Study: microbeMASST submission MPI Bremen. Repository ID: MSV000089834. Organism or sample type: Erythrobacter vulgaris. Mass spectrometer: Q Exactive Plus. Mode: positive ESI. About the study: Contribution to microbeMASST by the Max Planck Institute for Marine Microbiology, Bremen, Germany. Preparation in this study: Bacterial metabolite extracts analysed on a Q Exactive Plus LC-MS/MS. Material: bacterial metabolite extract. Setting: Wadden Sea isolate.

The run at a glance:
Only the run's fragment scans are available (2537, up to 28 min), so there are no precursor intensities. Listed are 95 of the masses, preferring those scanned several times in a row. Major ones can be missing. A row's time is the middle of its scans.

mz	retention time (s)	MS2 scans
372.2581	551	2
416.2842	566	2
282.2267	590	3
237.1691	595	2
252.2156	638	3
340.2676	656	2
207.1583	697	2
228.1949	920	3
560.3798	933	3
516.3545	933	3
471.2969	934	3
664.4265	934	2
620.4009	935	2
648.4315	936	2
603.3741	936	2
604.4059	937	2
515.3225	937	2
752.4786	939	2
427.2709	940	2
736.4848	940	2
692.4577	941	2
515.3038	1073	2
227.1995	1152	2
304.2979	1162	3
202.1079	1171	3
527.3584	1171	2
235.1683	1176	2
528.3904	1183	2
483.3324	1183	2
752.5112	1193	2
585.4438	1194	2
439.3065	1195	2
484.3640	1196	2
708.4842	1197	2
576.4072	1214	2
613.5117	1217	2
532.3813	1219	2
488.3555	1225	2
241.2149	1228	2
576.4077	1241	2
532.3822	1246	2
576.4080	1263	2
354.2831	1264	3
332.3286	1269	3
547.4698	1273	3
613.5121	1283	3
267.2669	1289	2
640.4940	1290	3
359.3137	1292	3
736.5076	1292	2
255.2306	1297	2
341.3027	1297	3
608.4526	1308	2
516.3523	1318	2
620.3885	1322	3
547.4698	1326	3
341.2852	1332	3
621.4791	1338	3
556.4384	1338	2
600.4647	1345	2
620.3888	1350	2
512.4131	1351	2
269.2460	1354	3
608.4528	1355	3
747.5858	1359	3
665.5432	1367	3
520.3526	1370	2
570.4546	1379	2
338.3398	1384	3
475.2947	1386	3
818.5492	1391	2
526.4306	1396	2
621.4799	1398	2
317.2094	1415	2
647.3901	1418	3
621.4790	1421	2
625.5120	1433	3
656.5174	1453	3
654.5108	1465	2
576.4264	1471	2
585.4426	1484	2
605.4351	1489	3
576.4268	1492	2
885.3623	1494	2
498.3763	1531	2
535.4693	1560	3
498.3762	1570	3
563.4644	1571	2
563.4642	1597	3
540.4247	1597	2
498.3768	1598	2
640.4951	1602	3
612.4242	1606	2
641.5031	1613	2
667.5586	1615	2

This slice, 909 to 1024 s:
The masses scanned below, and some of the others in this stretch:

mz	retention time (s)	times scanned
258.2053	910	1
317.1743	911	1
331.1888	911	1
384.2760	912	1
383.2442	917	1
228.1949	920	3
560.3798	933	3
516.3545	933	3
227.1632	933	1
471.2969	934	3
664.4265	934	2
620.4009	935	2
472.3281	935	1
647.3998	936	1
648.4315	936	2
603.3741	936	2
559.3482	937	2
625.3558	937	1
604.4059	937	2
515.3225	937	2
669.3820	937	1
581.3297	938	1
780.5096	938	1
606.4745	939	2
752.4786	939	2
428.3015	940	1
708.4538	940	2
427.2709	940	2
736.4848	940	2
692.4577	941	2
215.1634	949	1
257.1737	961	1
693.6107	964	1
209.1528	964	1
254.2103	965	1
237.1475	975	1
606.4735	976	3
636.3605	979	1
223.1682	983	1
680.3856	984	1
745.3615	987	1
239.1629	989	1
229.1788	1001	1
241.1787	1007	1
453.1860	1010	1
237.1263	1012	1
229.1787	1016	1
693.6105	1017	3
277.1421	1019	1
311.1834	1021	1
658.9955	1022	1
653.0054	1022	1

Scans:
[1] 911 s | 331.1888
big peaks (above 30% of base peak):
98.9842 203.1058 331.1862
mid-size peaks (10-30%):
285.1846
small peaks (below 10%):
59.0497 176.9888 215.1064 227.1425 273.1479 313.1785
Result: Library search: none. No formula scored well. Neutral losses: CH2O2 to 285.1846. By mass alone: 59.0497 C3H7O+.

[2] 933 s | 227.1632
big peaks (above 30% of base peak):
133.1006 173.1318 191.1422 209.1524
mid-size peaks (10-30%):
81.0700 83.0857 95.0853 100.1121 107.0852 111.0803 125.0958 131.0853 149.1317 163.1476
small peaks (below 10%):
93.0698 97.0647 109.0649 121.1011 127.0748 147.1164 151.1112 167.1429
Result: C13H23O3+; most likely C13H22O3 as [M+H]+. No structure assigned. (p = 0.87).
Ranked candidates for C13H22O3 [M+H]+: 21% tridecane-2,7,12-trione, CC(=O)CCCCC(=O)CCCCC(C)=O; 79% something else
Peak assignments: m/z 81.0700 C6H9+ loss of C7H14O3; m/z 83.0857 C6H11+ loss of C7H12O3; m/z 93.0698 C7H9+ loss of C6H14O3; m/z 95.0853 C7H11+ loss of C6H12O3; m/z 97.0647 C6H9O+ loss of C7H14O2; m/z 107.0852 C8H11+ loss of C5H12O3; m/z 109.0649 C7H9O+ loss of C6H14O2; m/z 111.0803 C7H11O+ loss of C6H12O2; m/z 121.1011 C9H13+ loss of C4H10O3; m/z 125.0958 C8H13O+ loss of C5H10O2; m/z 127.0748 C7H11O2+ loss of C6H12O; m/z 131.0853 C10H11+; m/z 133.1006 C10H13+; m/z 147.1164 C11H15+; m/z 149.1317 C11H17+ loss of C2H6O3; m/z 151.1112 C10H15O+ loss of C3H8O2; m/z 163.1476 C12H19+ loss of CH2O2 + H2O; m/z 167.1429 C11H19O+ loss of C2H4O2; m/z 173.1318 C13H17+ loss of 3 H2O; m/z 191.1422 C13H19O+ loss of 2 H2O; m/z 209.1524 C13H21O2+ loss of H2O

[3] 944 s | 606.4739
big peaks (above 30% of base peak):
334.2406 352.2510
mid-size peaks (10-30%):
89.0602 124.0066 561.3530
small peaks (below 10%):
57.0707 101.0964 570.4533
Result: C33H68NO6S+; most likely C33H67NO6S as [M+H]+. No structure assigned. (p = 0.84). Class: Fatty Acyls.
Ranked candidates for C33H67NO6S [M+H]+: 7% CC(C)CCCCCCCCCCCC(O)C(=O)NC(CS(=O)(=O)O)C(O)CCCCCCCCCCCC(C)C (in silico); 4% CCCCCCCCCCCCCCC(O)C(=O)NC(CS(=O)(=O)O)C(O)CCCCCCCCCCCCCC; 89% something else
Peak assignments: m/z 57.0707 C4H9+; m/z 101.0964 C6H13O+; m/z 124.0066 C2H6NO3S+; m/z 334.2406 C17H36NO3S+; m/z 352.2510 C17H38NO4S+; m/z 570.4533 C33H64NO4S+ loss of 2 H2O

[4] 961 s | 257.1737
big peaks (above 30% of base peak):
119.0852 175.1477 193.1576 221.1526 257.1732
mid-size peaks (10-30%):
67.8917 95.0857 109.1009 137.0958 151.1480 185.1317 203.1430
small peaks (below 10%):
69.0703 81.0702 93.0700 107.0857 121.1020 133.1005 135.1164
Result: Composition C14H25O4+; not identified further. (p = 1.00). Class: Fatty Acyls.
Peak assignments: m/z 69.0703 C5H9+ loss of C9H16O4; m/z 81.0702 C6H9+ loss of C8H16O4; m/z 93.0700 C7H9+ loss of C7H16O4; m/z 95.0857 C7H11+ loss of C7H14O4; m/z 107.0857 C8H11+ loss of C6H14O4; m/z 109.1009 C8H13+ loss of C6H12O4; m/z 119.0852 C9H11+; m/z 133.1005 C10H13+; m/z 135.1164 C10H15+ loss of C4H10O4; m/z 137.0958 C9H13O+ loss of C5H12O3; m/z 151.1480 C11H19+ loss of C3H6O4; m/z 175.1477 C13H19+; m/z 185.1317 C14H17+; m/z 193.1576 C13H21O+ loss of CH2O2 + H2O; m/z 203.1430 C14H19O+ loss of 3 H2O; m/z 221.1526 C14H21O2+ loss of 2 H2O; m/z 257.1732 C14H25O4+ precursor

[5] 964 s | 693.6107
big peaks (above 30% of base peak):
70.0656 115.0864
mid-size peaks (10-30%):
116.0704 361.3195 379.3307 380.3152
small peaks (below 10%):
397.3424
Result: C42H81N2O5+; most likely C42H80N2O5 as [M+H]+. No structure assigned. (p = 0.98). Class: Carboxylic acids and derivatives.
Ranked candidates for C42H80N2O5 [M+H]+: 24% CCCCCCCCCCCCCCCC(CC(=O)NC(CCCN)C(=O)O)OC(=O)CCCCCCCCCC1CC1CCCCCC; 3% CCCCCCCCCC=CCCCCCCCC(=O)OC(CCCCCCCCC)CCCCCCCC(=O)NC(CCCN)C(=O)O; 3% CCCCCCCCC=CCCCCCCCCC(=O)OC(CCCCCCCCCCCCCCC)CC(=O)NC(CCCN)C(=O)O (in silico); 70% something else
Peak assignments: m/z 70.0656 C4H8N+; m/z 115.0864 C5H11N2O+; m/z 116.0704 C5H10NO2+; m/z 361.3195 C23H41N2O+; m/z 379.3307 C23H43N2O2+; m/z 380.3152 C23H42NO3+; m/z 397.3424 C23H45N2O3+

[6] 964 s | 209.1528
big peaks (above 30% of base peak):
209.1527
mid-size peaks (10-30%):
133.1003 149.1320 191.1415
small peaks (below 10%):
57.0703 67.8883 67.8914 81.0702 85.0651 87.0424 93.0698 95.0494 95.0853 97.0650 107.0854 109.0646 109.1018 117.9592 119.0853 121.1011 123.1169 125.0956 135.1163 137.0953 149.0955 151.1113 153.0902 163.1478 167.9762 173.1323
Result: Composition C13H21O2+; not identified further. (p = 1.00).
Peak assignments: m/z 57.0703 C4H9+ loss of C9H12O2; m/z 81.0702 C6H9+ loss of C7H12O2; m/z 85.0651 C5H9O+ loss of C8H12O; m/z 93.0698 C7H9+ loss of C6H12O2; m/z 95.0494 C6H7O+ loss of C7H14O; m/z 95.0853 C7H11+ loss of C6H10O2; m/z 97.0650 C6H9O+ loss of C7H12O; m/z 107.0854 C8H11+ loss of C5H10O2; m/z 109.0646 C7H9O+ loss of C6H12O; m/z 109.1018 C8H13+ loss of C5H8O2; m/z 119.0853 C9H11+ loss of C4H10O2; m/z 121.1011 C9H13+ loss of C4H8O2; m/z 123.1169 C9H15+ loss of C4H6O2; m/z 125.0956 C8H13O+ loss of C5H8O; m/z 133.1003 C10H13+ loss of C3H8O2; m/z 135.1163 C10H15+ loss of C3H6O2; m/z 137.0953 C9H13O+ loss of C4H8O; m/z 149.0955 C10H13O+ loss of C3H8O; m/z 149.1320 C11H17+ loss of C2H4O2; m/z 151.1113 C10H15O+ loss of C3H6O; m/z 153.0902 C9H13O2+ loss of C4H8; m/z 163.1478 C12H19+ loss of CH2O2; m/z 173.1323 C13H17+ loss of 2 H2O; m/z 209.1527 C13H21O2+ precursor

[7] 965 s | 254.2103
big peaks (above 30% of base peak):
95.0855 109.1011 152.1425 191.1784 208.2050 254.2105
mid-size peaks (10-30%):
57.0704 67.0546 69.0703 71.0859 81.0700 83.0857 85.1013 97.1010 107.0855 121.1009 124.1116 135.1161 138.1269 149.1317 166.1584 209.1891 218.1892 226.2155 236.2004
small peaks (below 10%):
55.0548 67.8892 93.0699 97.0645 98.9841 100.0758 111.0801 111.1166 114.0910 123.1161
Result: Composition C15H28NO2+; not identified further. (p = 0.99).
Peak assignments: m/z 55.0548 C4H7+ loss of C11H21NO2; m/z 57.0704 C4H9+ loss of C11H19NO2; m/z 67.0546 C5H7+ loss of C10H21NO2; m/z 69.0703 C5H9+ loss of C10H19NO2; m/z 71.0859 C5H11+ loss of C10H17NO2; m/z 81.0700 C6H9+ loss of C9H19NO2; m/z 83.0857 C6H11+ loss of C9H17NO2; m/z 85.1013 C6H13+ loss of C9H15NO2; m/z 93.0699 C7H9+ loss of C8H19NO2; m/z 95.0855 C7H11+ loss of C8H17NO2; m/z 97.0645 C6H9O+ loss of C9H19NO; m/z 97.1010 C7H13+ loss of C8H15NO2; m/z 100.0758 C5H10NO+ loss of C10H18O; m/z 107.0855 C8H11+ loss of C7H17NO2; m/z 109.1011 C8H13+ loss of C7H15NO2; m/z 111.0801 C7H11O+ loss of C8H17NO; m/z 111.1166 C8H15+ loss of C7H13NO2; m/z 114.0910 C6H12NO+ loss of C9H16O; m/z 121.1009 C9H13+ loss of C6H15NO2; m/z 123.1161 C9H15+ loss of C6H13NO2; m/z 124.1116 C8H14N+ loss of C7H14O2; m/z 135.1161 C10H15+ loss of C5H13NO2; m/z 138.1269 C9H16N+ loss of C6H12O2; m/z 149.1317 C11H17+ loss of C4H11NO2; m/z 152.1425 C10H18N+ loss of C5H10O2; m/z 166.1584 C11H20N+ loss of C4H8O2; m/z 191.1784 C14H23+ loss of CH5NO2; m/z 208.2050 C14H26N+ loss of CH2O2; m/z 209.1891 C14H25O+ loss of CH3NO; m/z 218.1892 C15H24N+ loss of 2 H2O; m/z 226.2155 C14H28NO+ loss of CO; m/z 236.2004 C15H26NO+ loss of H2O; m/z 254.2105 C15H28NO2+ precursor

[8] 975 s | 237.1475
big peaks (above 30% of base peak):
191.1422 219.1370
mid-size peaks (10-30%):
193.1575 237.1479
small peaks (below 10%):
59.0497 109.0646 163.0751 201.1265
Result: C14H21O3+; most likely C14H20O3 as [M+H]+. No structure assigned. (p = 0.97).
Peak assignments: m/z 59.0497 C3H7O+ loss of C11H14O2; m/z 109.0646 C7H9O+ loss of C7H12O2; m/z 163.0751 C10H11O2+ loss of C4H10O; m/z 191.1422 C13H19O+ loss of CH2O2; m/z 193.1575 C13H21O+ loss of CO2; m/z 201.1265 C14H17O+ loss of 2 H2O; m/z 219.1370 C14H19O2+ loss of H2O; m/z 237.1479 C14H21O3+ precursor

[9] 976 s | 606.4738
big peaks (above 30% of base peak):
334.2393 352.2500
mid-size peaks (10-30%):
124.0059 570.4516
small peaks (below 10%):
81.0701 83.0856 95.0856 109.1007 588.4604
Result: C33H68NO6S+; most likely C33H67NO6S as [M+H]+. No structure assigned. (p = 0.86).
Ranked candidates for C33H67NO6S [M+H]+: 7% CC(C)CCCCCCCCCCCC(O)C(=O)NC(CS(=O)(=O)O)C(O)CCCCCCCCCCCC(C)C (in silico); 4% CCCCCCCCCCCCCCC(O)C(=O)NC(CS(=O)(=O)O)C(O)CCCCCCCCCCCCCC; 89% something else
Peak assignments: m/z 81.0701 C6H9+; m/z 83.0856 C6H11+; m/z 95.0856 C7H11+; m/z 109.1007 C8H13+; m/z 124.0059 C2H6NO3S+; m/z 334.2393 C17H36NO3S+; m/z 352.2500 C17H38NO4S+

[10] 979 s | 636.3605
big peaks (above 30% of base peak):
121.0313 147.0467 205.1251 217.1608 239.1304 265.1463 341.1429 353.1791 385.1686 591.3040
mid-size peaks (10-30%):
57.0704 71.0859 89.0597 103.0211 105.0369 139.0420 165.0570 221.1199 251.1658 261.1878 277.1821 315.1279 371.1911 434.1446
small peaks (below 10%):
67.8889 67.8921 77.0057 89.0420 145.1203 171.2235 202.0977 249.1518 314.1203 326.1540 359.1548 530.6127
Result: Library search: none. No formula scored well. Neutral losses: C2H7N to 591.3040. By mass alone: 89.0597 C4H9O2+, 71.0859 C5H11+, 57.0704 C4H9+. Possible markers: 89.0597 (polyethylene glycol unit).

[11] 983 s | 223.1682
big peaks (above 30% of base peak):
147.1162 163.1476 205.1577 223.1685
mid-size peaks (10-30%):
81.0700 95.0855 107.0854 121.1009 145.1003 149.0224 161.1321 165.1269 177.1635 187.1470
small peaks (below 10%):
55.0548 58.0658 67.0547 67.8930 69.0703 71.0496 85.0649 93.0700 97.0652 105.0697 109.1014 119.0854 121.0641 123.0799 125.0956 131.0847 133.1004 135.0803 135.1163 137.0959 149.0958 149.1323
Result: Composition C14H23O2+; not identified further. (p = 1.00).
Peak assignments: m/z 55.0548 C4H7+ loss of C10H16O2; m/z 67.0547 C5H7+ loss of C9H16O2; m/z 69.0703 C5H9+ loss of C9H14O2; m/z 71.0496 C4H7O+ loss of C10H16O; m/z 81.0700 C6H9+ loss of C8H14O2; m/z 85.0649 C5H9O+ loss of C9H14O; m/z 93.0700 C7H9+ loss of C7H14O2; m/z 95.0855 C7H11+ loss of C7H12O2; m/z 97.0652 C6H9O+ loss of C8H14O; m/z 105.0697 C8H9+ loss of C6H14O2; m/z 107.0854 C8H11+ loss of C6H12O2; m/z 109.1014 C8H13+ loss of C6H10O2; m/z 119.0854 C9H11+ loss of C5H12O2; m/z 121.0641 C8H9O+ loss of C6H14O; m/z 121.1009 C9H13+ loss of C5H10O2; m/z 123.0799 C8H11O+ loss of C6H12O; m/z 125.0956 C8H13O+ loss of C6H10O; m/z 133.1004 C10H13+ loss of C4H10O2; m/z 135.0803 C9H11O+ loss of C5H12O; m/z 135.1163 C10H15+ loss of C4H8O2; m/z 137.0959 C9H13O+ loss of C5H10O; m/z 145.1003 C11H13+; m/z 147.1162 C11H15+ loss of C3H8O2; m/z 149.0958 C10H13O+ loss of C4H10O; m/z 149.1323 C11H17+ loss of C3H6O2; m/z 161.1321 C12H17+ loss of C2H6O2; m/z 163.1476 C12H19+ loss of C2H4O2; m/z 165.1269 C11H17O+ loss of C3H6O; m/z 177.1635 C13H21+ loss of CH2O2; m/z 187.1470 C14H19+ loss of 2 H2O; m/z 205.1577 C14H21O+ loss of H2O; m/z 223.1685 C14H23O2+ precursor

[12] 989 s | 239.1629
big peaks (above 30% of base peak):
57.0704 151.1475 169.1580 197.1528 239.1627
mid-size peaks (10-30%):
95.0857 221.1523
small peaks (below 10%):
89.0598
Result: Composition C14H23O3+; not identified further. (p = 1.00).
Peak assignments: m/z 57.0704 C4H9+ loss of C10H14O3; m/z 95.0857 C7H11+ loss of C7H12O3; m/z 151.1475 C11H19+ loss of C3H4O3; m/z 169.1580 C11H21O+ loss of C3H2O2; m/z 197.1528 C12H21O2+ loss of C2H2O; m/z 221.1523 C14H21O2+ loss of H2O; m/z 239.1627 C14H23O3+ precursor

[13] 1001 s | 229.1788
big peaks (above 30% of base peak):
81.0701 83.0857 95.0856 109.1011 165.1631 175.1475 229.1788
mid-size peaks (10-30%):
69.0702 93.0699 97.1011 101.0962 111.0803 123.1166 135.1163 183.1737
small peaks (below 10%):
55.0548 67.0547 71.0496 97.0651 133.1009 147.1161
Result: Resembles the [M+H-H2O]+ spectrum of Dodecanedioic acid (O=C(O)CCCCCCCCCCC(=O)O, m/z 213.1485); the precursor differs by +CH4. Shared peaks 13, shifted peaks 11. Ion formula C13H25O3+. The scaffold is a hypothesis.
Peak assignments: m/z 55.0548 C4H7+ loss of C9H18O3; m/z 67.0547 C5H7+ loss of C8H18O3; m/z 69.0702 C5H9+ loss of C8H16O3; m/z 71.0496 C4H7O+ loss of C9H18O2; m/z 81.0701 C6H9+ loss of C7H16O3; m/z 83.0857 C6H11+ loss of C7H14O3; m/z 93.0699 C7H9+; m/z 95.0856 C7H11+ loss of C6H14O3; m/z 97.0651 C6H9O+ loss of C7H16O2; m/z 97.1011 C7H13+ loss of C6H12O3; m/z 101.0962 C6H13O+ loss of C7H12O2; m/z 109.1011 C8H13+ loss of C5H12O3; m/z 111.0803 C7H11O+ loss of C6H14O2; m/z 123.1166 C9H15+ loss of C4H10O3; m/z 133.1009 C10H13+; m/z 135.1163 C10H15+; m/z 147.1161 C11H15+; m/z 165.1631 C12H21+ loss of CH2O2 + H2O; m/z 175.1475 C13H19+ loss of 3 H2O; m/z 183.1737 C12H23O+ loss of CH2O2; m/z 229.1788 C13H25O3+ precursor

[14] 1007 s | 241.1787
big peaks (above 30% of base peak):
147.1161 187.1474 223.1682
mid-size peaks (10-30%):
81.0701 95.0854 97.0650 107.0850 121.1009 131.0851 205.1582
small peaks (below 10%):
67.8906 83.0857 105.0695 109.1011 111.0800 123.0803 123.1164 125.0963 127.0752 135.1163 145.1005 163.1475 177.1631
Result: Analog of FA 18:2;O; mass difference -56.0626, -C4H8. 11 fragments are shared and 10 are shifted. Likely C14H24O3, observed as [M+H]+. Treat the relationship as a lead only.
Peak assignments: m/z 81.0701 C6H9+ loss of C8H16O3; m/z 83.0857 C6H11+ loss of C8H14O3; m/z 95.0854 C7H11+ loss of C7H14O3; m/z 97.0650 C6H9O+ loss of C8H16O2; m/z 105.0695 C8H9+; m/z 107.0850 C8H11+ loss of C6H14O3; m/z 109.1011 C8H13+ loss of C6H12O3; m/z 111.0800 C7H11O+ loss of C7H14O2; m/z 121.1009 C9H13+ loss of C5H12O3; m/z 123.0803 C8H11O+ loss of C6H14O2; m/z 123.1164 C9H15+ loss of C5H10O3; m/z 125.0963 C8H13O+ loss of C6H12O2; m/z 131.0851 C10H11+; m/z 135.1163 C10H15+ loss of C4H10O3; m/z 145.1005 C11H13+; m/z 147.1161 C11H15+; m/z 163.1475 C12H19+ loss of C2H6O3; m/z 177.1631 C13H21+ loss of CH2O2 + H2O; m/z 187.1474 C14H19+ loss of 3 H2O; m/z 205.1582 C14H21O+ loss of 2 H2O; m/z 223.1682 C14H23O2+ loss of H2O

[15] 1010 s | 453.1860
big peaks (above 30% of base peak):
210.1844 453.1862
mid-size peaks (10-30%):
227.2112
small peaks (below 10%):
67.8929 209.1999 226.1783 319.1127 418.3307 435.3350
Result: Composition C24H30NaO7+; not identified further. Another ion of the same compound would help confirm this.

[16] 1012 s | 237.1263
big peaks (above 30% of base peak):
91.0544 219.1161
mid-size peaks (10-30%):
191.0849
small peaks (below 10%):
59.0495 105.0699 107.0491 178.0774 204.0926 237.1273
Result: Composition C17H17O+; not identified further. (p = 1.00).
Peak assignments: m/z 59.0495 C3H7O+ loss of C14H10; m/z 91.0544 C7H7+ loss of C10H10O; m/z 105.0699 C8H9+ loss of C9H8O; m/z 107.0491 C7H7O+ loss of C10H10; m/z 191.0849 C15H11+ loss of C2H6O; m/z 219.1161 C17H15+ loss of H2O; m/z 237.1273 C17H17O+ precursor

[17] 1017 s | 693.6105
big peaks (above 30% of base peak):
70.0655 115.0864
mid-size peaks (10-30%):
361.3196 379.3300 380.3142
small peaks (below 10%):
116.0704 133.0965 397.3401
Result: C42H81N2O5+; most likely C42H80N2O5 as [M+H]+. No structure assigned. (p = 0.98).
Ranked candidates for C42H80N2O5 [M+H]+: 24% CCCCCCCCCCCCCCCC(CC(=O)NC(CCCN)C(=O)O)OC(=O)CCCCCCCCCC1CC1CCCCCC; 3% CCCCCCCCCC=CCCCCCCCC(=O)OC(CCCCCCCCC)CCCCCCCC(=O)NC(CCCN)C(=O)O; 3% CCCCCCCCC=CCCCCCCCCC(=O)OC(CCCCCCCCCCCCCCC)CC(=O)NC(CCCN)C(=O)O (in silico); 70% something else
Peak assignments: m/z 70.0655 C4H8N+; m/z 115.0864 C5H11N2O+; m/z 116.0704 C5H10NO2+; m/z 133.0965 C5H13N2O2+; m/z 361.3196 C23H41N2O+; m/z 379.3300 C23H43N2O2+; m/z 380.3142 C23H42NO3+; m/z 397.3401 C23H45N2O3+

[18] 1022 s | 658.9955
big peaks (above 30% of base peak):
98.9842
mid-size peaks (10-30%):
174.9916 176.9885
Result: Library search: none. Formula candidates: C27H17O16P2+ 0.20.

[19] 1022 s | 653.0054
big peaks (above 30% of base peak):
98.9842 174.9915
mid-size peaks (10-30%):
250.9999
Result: Tentative composition C18H37Cl6O8P2+. (p = 0.80). Class: Organic phosphoric acids and derivatives.
Ranked candidates for C9H18Cl3O4P [2M+H]+: 12% Tris(1-chloro-2-propyl)phosphate, CC(CCl)OP(=O)(OC(C)CCl)OC(C)CCl; 8% Tris(3-chloropropyl) phosphate, O=P(OCCCCl)(OCCCCl)OCCCCl; 8% Tris(2-chloropropyl) phosphate, CC(Cl)COP(=O)(OCC(C)Cl)OCC(C)Cl; 4% bis(1-chloropropan-2-yl) 2-chloropropyl phosphate, CC(Cl)COP(=O)(OC(C)CCl)OC(C)CCl; 68% something else

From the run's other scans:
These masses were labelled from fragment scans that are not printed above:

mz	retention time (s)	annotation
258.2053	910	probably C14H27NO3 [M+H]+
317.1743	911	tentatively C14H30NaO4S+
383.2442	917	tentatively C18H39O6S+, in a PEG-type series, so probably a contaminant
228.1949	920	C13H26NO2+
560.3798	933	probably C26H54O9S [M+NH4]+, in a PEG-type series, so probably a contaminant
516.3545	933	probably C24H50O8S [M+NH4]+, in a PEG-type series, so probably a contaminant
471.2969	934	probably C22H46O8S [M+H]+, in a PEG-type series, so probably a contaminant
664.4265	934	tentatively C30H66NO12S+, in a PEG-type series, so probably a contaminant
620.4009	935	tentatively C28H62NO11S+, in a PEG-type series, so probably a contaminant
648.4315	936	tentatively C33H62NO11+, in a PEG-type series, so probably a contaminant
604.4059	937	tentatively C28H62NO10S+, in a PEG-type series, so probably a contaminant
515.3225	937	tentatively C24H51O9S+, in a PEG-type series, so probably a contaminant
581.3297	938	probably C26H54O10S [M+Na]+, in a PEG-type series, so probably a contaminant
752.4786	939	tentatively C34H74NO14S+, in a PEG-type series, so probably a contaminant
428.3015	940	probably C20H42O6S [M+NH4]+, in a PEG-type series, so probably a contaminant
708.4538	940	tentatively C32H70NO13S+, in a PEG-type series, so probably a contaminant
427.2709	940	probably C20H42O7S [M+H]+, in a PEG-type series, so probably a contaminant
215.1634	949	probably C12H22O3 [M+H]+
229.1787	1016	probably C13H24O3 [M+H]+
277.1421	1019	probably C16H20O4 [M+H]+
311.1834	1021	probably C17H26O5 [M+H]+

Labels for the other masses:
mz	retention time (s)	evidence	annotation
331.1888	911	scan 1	unlabelled
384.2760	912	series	likely a PEG-type polymer or detergent, in a series 44.026 Da apart in neutral mass
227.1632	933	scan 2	probably C13H22O3 [M+H]+
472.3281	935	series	likely a PEG-type polymer or detergent, in a series 44.026 Da apart in neutral mass
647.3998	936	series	likely a PEG-type polymer or detergent, in a series 44.026 Da apart in neutral mass
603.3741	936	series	likely a PEG-type polymer or detergent, in a series 44.026 Da apart in neutral mass
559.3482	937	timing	probably [M+H]+ of the molecule that gives 581.3297 (C26H54O10S), in a PEG-type series, so probably a contaminant
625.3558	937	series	likely a PEG-type polymer or detergent, in a series 44.026 Da apart in neutral mass
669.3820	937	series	likely a PEG-type polymer or detergent, in a series 44.026 Da apart in neutral mass
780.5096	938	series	likely a PEG-type polymer or detergent, in a series 44.026 Da apart in neutral mass
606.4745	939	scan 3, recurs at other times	probably C33H67NO6S [M+H]+ (perhaps background, or a peak's tail)
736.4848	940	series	likely a PEG-type polymer or detergent, in a series 44.026 Da apart in neutral mass
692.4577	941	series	likely a PEG-type polymer or detergent, in a series 44.026 Da apart in neutral mass
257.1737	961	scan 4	C14H25O4+
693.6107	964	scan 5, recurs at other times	probably C42H80N2O5 [M+H]+ (perhaps background, or a peak's tail)
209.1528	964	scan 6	C13H21O2+
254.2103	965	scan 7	C15H28NO2+
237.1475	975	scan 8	probably C14H20O3 [M+H]+
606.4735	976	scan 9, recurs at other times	probably C33H67NO6S [M+H]+ (perhaps background, or a peak's tail)
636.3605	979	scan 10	unlabelled
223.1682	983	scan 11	C14H23O2+
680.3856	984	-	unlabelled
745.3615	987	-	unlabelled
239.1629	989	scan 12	C14H23O3+
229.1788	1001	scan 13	C13H25O3+
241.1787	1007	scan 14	probably C14H24O3 [M+H]+
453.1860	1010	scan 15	probably C24H30NaO7+
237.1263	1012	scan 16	C17H17O+
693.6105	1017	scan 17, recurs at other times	probably C42H80N2O5 [M+H]+ (perhaps background, or a peak's tail)
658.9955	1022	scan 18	unlabelled
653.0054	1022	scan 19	tentatively C18H37Cl6O8P2+

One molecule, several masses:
- At 938 s, 2 masses probably come from one molecule, C26H54O10S, in a PEG-type series, so probably a contaminant: 581.3297 [M+Na]+ and 559.3482 [M+H]+.